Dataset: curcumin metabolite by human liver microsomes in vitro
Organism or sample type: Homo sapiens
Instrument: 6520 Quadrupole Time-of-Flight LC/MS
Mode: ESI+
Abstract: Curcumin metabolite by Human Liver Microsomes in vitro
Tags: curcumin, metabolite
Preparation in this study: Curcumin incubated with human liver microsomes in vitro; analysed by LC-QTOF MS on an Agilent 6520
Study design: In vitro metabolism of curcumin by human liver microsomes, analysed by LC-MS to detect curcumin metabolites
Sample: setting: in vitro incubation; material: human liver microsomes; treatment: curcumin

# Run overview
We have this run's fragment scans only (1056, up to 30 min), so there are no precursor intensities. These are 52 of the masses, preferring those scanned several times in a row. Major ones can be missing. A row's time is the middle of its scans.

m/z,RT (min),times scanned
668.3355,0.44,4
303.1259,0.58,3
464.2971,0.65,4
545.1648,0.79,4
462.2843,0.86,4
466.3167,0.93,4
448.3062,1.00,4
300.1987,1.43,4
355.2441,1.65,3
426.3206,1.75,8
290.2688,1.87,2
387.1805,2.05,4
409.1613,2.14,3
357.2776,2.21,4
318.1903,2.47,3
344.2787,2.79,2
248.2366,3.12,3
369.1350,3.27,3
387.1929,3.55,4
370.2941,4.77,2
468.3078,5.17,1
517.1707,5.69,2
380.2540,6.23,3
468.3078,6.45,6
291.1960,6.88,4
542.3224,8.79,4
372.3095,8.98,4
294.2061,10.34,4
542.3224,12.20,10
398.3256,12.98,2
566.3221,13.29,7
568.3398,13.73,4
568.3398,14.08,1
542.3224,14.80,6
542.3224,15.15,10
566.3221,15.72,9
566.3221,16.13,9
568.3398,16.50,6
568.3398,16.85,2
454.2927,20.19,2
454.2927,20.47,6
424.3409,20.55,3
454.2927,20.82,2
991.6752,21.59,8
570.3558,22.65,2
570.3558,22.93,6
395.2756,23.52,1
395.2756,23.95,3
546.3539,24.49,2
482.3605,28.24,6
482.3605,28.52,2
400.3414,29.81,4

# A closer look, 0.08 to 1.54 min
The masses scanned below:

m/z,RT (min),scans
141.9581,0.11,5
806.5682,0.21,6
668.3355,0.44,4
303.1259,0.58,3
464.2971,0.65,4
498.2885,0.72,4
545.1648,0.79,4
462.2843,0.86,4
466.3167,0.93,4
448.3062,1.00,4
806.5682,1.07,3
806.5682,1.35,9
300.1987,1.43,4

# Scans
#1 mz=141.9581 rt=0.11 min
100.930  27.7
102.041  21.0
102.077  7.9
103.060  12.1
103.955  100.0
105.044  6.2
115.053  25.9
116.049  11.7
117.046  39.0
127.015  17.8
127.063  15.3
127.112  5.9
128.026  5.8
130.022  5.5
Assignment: No formula scored well. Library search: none.

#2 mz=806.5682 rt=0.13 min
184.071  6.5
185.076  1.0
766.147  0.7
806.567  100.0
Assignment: Composition C46H81NO8P+; not identified further. This scan alone may not settle the call.

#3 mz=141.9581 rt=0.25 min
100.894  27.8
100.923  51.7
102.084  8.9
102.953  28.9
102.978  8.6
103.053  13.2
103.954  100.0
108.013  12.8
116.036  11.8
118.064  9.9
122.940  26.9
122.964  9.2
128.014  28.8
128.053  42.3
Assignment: No formula scored well. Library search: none.

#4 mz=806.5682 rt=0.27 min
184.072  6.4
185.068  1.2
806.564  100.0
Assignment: C46H81NO8P+; most likely C46H80NO8P as [M+H]+. No structure assigned. Estimated probability 0.87. Class: Glycerophospholipids. This scan alone may not settle the call.

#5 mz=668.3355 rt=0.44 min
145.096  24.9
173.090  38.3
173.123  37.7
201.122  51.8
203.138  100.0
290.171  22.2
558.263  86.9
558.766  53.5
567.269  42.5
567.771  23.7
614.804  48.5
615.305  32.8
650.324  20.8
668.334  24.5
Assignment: Losses from the precursor: H2O to 650.324. Low-mass fragments fit 145.096 C6H13N2O2+. No formula scored well. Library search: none.

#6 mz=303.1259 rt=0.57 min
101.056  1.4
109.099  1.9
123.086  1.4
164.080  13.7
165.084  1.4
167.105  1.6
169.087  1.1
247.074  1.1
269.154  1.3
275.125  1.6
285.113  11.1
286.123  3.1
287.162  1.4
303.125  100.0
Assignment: Losses from the precursor: H2O to 285.113. No formula scored well. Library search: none.

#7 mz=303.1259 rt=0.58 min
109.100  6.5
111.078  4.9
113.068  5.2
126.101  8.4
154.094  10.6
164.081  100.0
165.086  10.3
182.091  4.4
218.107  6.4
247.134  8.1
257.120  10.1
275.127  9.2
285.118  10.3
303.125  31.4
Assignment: Losses from the precursor: CH2O2 to 257.120. Low-mass fragments fit 126.101 C6H12N3+. No formula scored well. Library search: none.

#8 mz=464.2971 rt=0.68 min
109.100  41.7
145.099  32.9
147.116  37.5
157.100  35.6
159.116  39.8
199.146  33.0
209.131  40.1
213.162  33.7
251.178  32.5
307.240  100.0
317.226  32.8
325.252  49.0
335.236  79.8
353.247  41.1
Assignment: Composition C26H42NO6+; not identified further. Estimated probability 1.00. Class: Steroids and steroid derivatives.

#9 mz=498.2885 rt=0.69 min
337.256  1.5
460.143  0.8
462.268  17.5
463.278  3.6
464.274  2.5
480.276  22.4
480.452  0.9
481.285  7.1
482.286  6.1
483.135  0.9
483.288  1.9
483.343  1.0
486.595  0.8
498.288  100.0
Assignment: Losses from the precursor: H2O to 480.276, 2 H2O to 462.268. Peaks explained: 480.276 C26H42NO5S+, 462.268 C26H40NO4S+. C26H44NO6S+; most likely C26H43NO6S as [M+H]+. No structure assigned. Estimated probability 0.87.

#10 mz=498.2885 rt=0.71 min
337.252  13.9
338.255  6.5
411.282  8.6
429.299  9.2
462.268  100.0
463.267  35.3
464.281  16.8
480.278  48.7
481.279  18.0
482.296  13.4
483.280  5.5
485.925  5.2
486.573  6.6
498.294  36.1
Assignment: Losses from the precursor: H2O to 480.278, 2 H2O to 462.268. Assigned ions: 480.278 C26H42NO5S+, 462.268 C26H40NO4S+, 337.252 C24H33O+. C26H44NO6S+; most likely C26H43NO6S as [M+H]+. No structure assigned. Estimated probability 0.79.

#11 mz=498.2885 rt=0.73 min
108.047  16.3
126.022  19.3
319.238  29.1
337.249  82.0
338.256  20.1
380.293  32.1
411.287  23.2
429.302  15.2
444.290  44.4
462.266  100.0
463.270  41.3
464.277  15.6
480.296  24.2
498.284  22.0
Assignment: Losses from the precursor: 2 H2O to 462.266. Assigned ions: 462.266 C26H40NO4S+, 126.022 C2H8NO3S+. Composition C26H44NO6S+; not identified further.

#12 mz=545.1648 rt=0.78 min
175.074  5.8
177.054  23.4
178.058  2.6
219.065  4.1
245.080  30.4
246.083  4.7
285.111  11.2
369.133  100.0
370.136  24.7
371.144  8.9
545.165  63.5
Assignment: Losses from the precursor: C6H8O6 to 369.133. Fragment formulas: 369.133 C21H21O6+, 245.080 C14H13O4+. Likely Curcumin glucuronide, COc1cc(C=CC(=O)CC(=O)C=Cc2ccc(OC3OC(C(=O)O)C(O)C(O)C3O)c(OC)c2)ccc1O or a close isomer (C27H28O12, [M+H]+). Estimated probability 0.75. Class: Diarylheptanoids.

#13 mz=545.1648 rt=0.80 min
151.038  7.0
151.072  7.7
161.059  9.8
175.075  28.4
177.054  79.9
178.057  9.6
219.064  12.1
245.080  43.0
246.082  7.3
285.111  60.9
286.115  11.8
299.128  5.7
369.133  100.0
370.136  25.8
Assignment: Losses from the precursor: C6H8O6 to 369.133. Peaks explained: 369.133 C21H21O6+, 177.054 C10H9O3+. Likely Curcumin glucuronide, COc1cc(C=CC(=O)CC(=O)C=Cc2ccc(OC3OC(C(=O)O)C(O)C(O)C3O)c(OC)c2)ccc1O or a close isomer (C27H28O12, [M+H]+). Estimated probability 0.75.

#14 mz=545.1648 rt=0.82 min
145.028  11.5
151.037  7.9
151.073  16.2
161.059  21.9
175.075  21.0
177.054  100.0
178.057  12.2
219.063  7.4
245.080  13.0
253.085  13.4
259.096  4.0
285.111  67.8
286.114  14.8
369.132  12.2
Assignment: Losses from the precursor: C6H8O6 to 369.132. Likely Curcumin glucuronide, COc1cc(C=CC(=O)CC(=O)C=Cc2ccc(OC3OC(C(=O)O)C(O)C(O)C3O)c(OC)c2)ccc1O or a close isomer (C27H28O12, [M+H]+). Estimated probability 0.73. Class: Diarylheptanoids.

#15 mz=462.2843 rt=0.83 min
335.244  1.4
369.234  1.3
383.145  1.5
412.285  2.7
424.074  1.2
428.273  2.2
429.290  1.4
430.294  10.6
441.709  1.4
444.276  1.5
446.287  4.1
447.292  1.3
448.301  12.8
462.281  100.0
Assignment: Best ion formula, uncertain: C26H40NO6+. This scan alone may not settle the call.

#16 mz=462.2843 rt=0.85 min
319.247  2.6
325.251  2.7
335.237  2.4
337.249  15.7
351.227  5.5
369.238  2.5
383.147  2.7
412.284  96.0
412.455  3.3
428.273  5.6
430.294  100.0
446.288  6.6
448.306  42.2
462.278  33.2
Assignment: Best ion formula, uncertain: C26H40NO6+. This scan alone may not settle the call.

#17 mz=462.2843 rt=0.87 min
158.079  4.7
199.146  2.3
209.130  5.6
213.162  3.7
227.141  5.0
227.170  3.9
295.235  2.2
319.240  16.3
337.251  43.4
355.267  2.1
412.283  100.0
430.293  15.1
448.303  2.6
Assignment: Fragments: 337.251 C24H33O+, 319.240 C24H31+. Best ion formula, uncertain: C26H40NO6+.

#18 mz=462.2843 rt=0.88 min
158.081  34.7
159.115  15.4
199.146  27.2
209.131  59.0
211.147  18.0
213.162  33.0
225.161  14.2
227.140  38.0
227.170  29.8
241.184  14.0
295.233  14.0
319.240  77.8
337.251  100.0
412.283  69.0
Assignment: Assigned product ions: 337.251 C24H33O+, 319.240 C24H31+, 209.131 C16H17+. C26H40NO6+; most likely C26H39NO6 as [M+H]+. No structure assigned. Estimated probability 0.71.

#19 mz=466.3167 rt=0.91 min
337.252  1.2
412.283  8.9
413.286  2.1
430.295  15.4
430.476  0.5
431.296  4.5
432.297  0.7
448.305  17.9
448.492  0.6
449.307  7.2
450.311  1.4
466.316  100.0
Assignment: Losses from the precursor: H2O to 448.305, 2 H2O to 430.295, 3 H2O to 412.283. Fragments: 448.305 C26H42NO5+, 430.295 C26H40NO4+. [M+H]+ of C26H43NO6; best candidate, uncertain: glycocholic acid, CC(CCC(=O)NCC(=O)O)C1CCC2C3C(O)CC4CC(O)CCC4(C)C3CC(O)C12C. Estimated probability 0.57. Class: Steroids and steroid derivatives.
Structure candidates for C26H43NO6 [M+H]+, most likely first: glycocholic acid, CC(CCC(=O)NCC(=O)O)C1CCC2C3C(O)CC4CC(O)CCC4(C)C3CC(O)C12C: 0.57; CC(CCC(=O)O)C1CCC2C3C(O)CC4CC(O)CC(C(=O)CN)C4(C)C3CC(O)C12C: 0.05; CC(CCC(=O)NCC(=O)O)C1CCC2C3(O)CCC4CC(O)CCC4(C)C3CC(O)C12C: 0.05; glycohyocholic acid, CC(CCC(=O)NCC(=O)O)C1CCC2C3C(O)C(O)C4CC(O)CCC4(C)C3CCC12C: 0.04; not listed: 0.29

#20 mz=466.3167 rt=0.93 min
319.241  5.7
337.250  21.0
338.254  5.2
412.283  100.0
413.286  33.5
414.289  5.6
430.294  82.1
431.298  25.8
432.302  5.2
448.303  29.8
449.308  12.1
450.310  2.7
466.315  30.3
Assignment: Losses from the precursor: H2O to 448.303, 2 H2O to 430.294, 3 H2O to 412.283. Assigned ions: 430.294 C26H40NO4+, 412.283 C26H38NO3+. [M+H]+ of C26H43NO6; best candidate, uncertain: glycocholic acid, CC(CCC(=O)NCC(=O)O)C1CCC2C3C(O)CC4CC(O)CCC4(C)C3CC(O)C12C. Estimated probability 0.58. Class: Steroids and steroid derivatives.
Structure candidates for C26H43NO6 [M+H]+, most likely first: glycocholic acid, CC(CCC(=O)NCC(=O)O)C1CCC2C3C(O)CC4CC(O)CCC4(C)C3CC(O)C12C: 0.58; CC(CCC(=O)O)C1CCC2C3C(O)CC4CC(O)CC(C(=O)CN)C4(C)C3CC(O)C12C: 0.05; CC(CCC(=O)NCC(=O)O)C1CCC2C3(O)CCC4CC(O)CCC4(C)C3CC(O)C12C: 0.05; glycohyocholic acid, CC(CCC(=O)NCC(=O)O)C1CCC2C3C(O)C(O)C4CC(O)CCC4(C)C3CCC12C: 0.04; not listed: 0.28

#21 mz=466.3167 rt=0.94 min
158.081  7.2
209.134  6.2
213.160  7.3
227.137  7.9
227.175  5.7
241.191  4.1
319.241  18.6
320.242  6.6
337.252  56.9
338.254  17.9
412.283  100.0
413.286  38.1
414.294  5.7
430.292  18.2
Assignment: Formula C26H43NO6, ion [M+H]+. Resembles glycocholic acid (CC(CCC(=O)NCC(=O)O)C1CCC2C3C(O)CC4CC(O)CCC4(C)C3CC(O)C12C) but not peak for peak; possibly an isomer.

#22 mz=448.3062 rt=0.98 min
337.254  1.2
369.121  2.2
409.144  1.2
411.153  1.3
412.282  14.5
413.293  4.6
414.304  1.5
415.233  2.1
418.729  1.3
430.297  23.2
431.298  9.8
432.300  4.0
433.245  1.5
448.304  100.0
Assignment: Composition C26H42NO5+; not identified further. This scan alone may not settle the call.

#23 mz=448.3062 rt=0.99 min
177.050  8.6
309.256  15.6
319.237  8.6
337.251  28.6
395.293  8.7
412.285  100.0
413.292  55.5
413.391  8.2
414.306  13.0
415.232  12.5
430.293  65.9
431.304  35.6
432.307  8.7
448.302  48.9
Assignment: Losses from the precursor: H2O to 430.293, 2 H2O to 412.285. Composition C26H42NO5+; not identified further. This scan alone may not settle the call. Estimated probability 0.98.

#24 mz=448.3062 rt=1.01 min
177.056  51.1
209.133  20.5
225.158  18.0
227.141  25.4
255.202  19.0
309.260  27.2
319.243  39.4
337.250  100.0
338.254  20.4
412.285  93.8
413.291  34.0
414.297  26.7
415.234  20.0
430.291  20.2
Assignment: Losses from the precursor: 2 H2O to 412.285. Assigned product ions: 412.285 C26H38NO3+, 337.250 C24H33O+, 319.243 C24H31+, 227.141 C16H19O+. Composition C26H42NO5+; not identified further.

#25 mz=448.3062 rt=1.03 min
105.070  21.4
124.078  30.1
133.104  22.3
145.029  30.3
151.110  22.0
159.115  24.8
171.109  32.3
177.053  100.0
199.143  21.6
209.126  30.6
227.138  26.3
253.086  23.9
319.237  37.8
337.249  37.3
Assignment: Fragments: 177.053 C10H9O3+, 105.070 C8H9+. [M+H-H2O]+ of C26H43NO6; a weak lead is glycocholic acid, CC(CCC(=O)NCC(=O)O)C1CCC2C3C(O)CC4CC(O)CCC4(C)C3CC(O)C12C or something close to it. Much of the strong signal is not assigned to this ion.

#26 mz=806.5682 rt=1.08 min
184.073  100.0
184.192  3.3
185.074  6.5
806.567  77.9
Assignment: Level 3: PC 38:6 | C46H80NO8P | [M+H]+.

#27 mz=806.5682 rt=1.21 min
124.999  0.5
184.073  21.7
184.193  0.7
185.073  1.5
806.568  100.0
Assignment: Likely the lipid PC 38:6 (C46H80NO8P, [M+H]+). Estimated probability 0.89.

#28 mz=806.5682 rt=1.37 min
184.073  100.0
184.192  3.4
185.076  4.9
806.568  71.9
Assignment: Level 3: PC 38:6 | C46H80NO8P | [M+H]+. Only the total of carbons and double bonds is known.

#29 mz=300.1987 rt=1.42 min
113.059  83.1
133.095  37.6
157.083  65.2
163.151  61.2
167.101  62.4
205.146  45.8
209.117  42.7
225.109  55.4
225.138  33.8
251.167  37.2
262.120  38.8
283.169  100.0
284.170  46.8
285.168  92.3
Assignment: No formula scored well. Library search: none.

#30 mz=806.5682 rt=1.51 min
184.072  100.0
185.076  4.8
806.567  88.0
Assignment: Level 3: PC 38:6 | C46H80NO8P | [M+H]+. Only the total of carbons and double bonds is known.

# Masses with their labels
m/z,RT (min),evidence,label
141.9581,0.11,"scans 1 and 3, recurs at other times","unknown (perhaps background, or a peak's tail)"
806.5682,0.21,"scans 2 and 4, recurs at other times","probably C46H80NO8P [M+H]+ (perhaps background, or a peak's tail)"
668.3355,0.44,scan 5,unknown
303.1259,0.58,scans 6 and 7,unknown
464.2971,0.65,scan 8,C26H42NO6+
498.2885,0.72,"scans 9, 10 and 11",probably C26H43NO6S [M+H]+
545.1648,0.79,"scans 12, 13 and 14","likely Curcumin glucuronide or an isomer, C27H28O12 [M+H]+"
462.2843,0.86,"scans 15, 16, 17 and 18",probably C26H39NO6 [M+H]+
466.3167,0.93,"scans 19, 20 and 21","tentatively glycocholic acid, C26H43NO6 [M+H]+"
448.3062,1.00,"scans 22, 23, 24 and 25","tentatively glycocholic acid or an isomer, C26H43NO6 [M+H-H2O]+ (the spectrum may be mixed)"
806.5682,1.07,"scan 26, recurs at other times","PC 38:6, C46H80NO8P [M+H]+ (perhaps background, or a peak's tail)"
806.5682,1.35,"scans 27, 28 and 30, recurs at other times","likely PC 38:6, C46H80NO8P [M+H]+ (perhaps background, or a peak's tail)"
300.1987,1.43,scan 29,unknown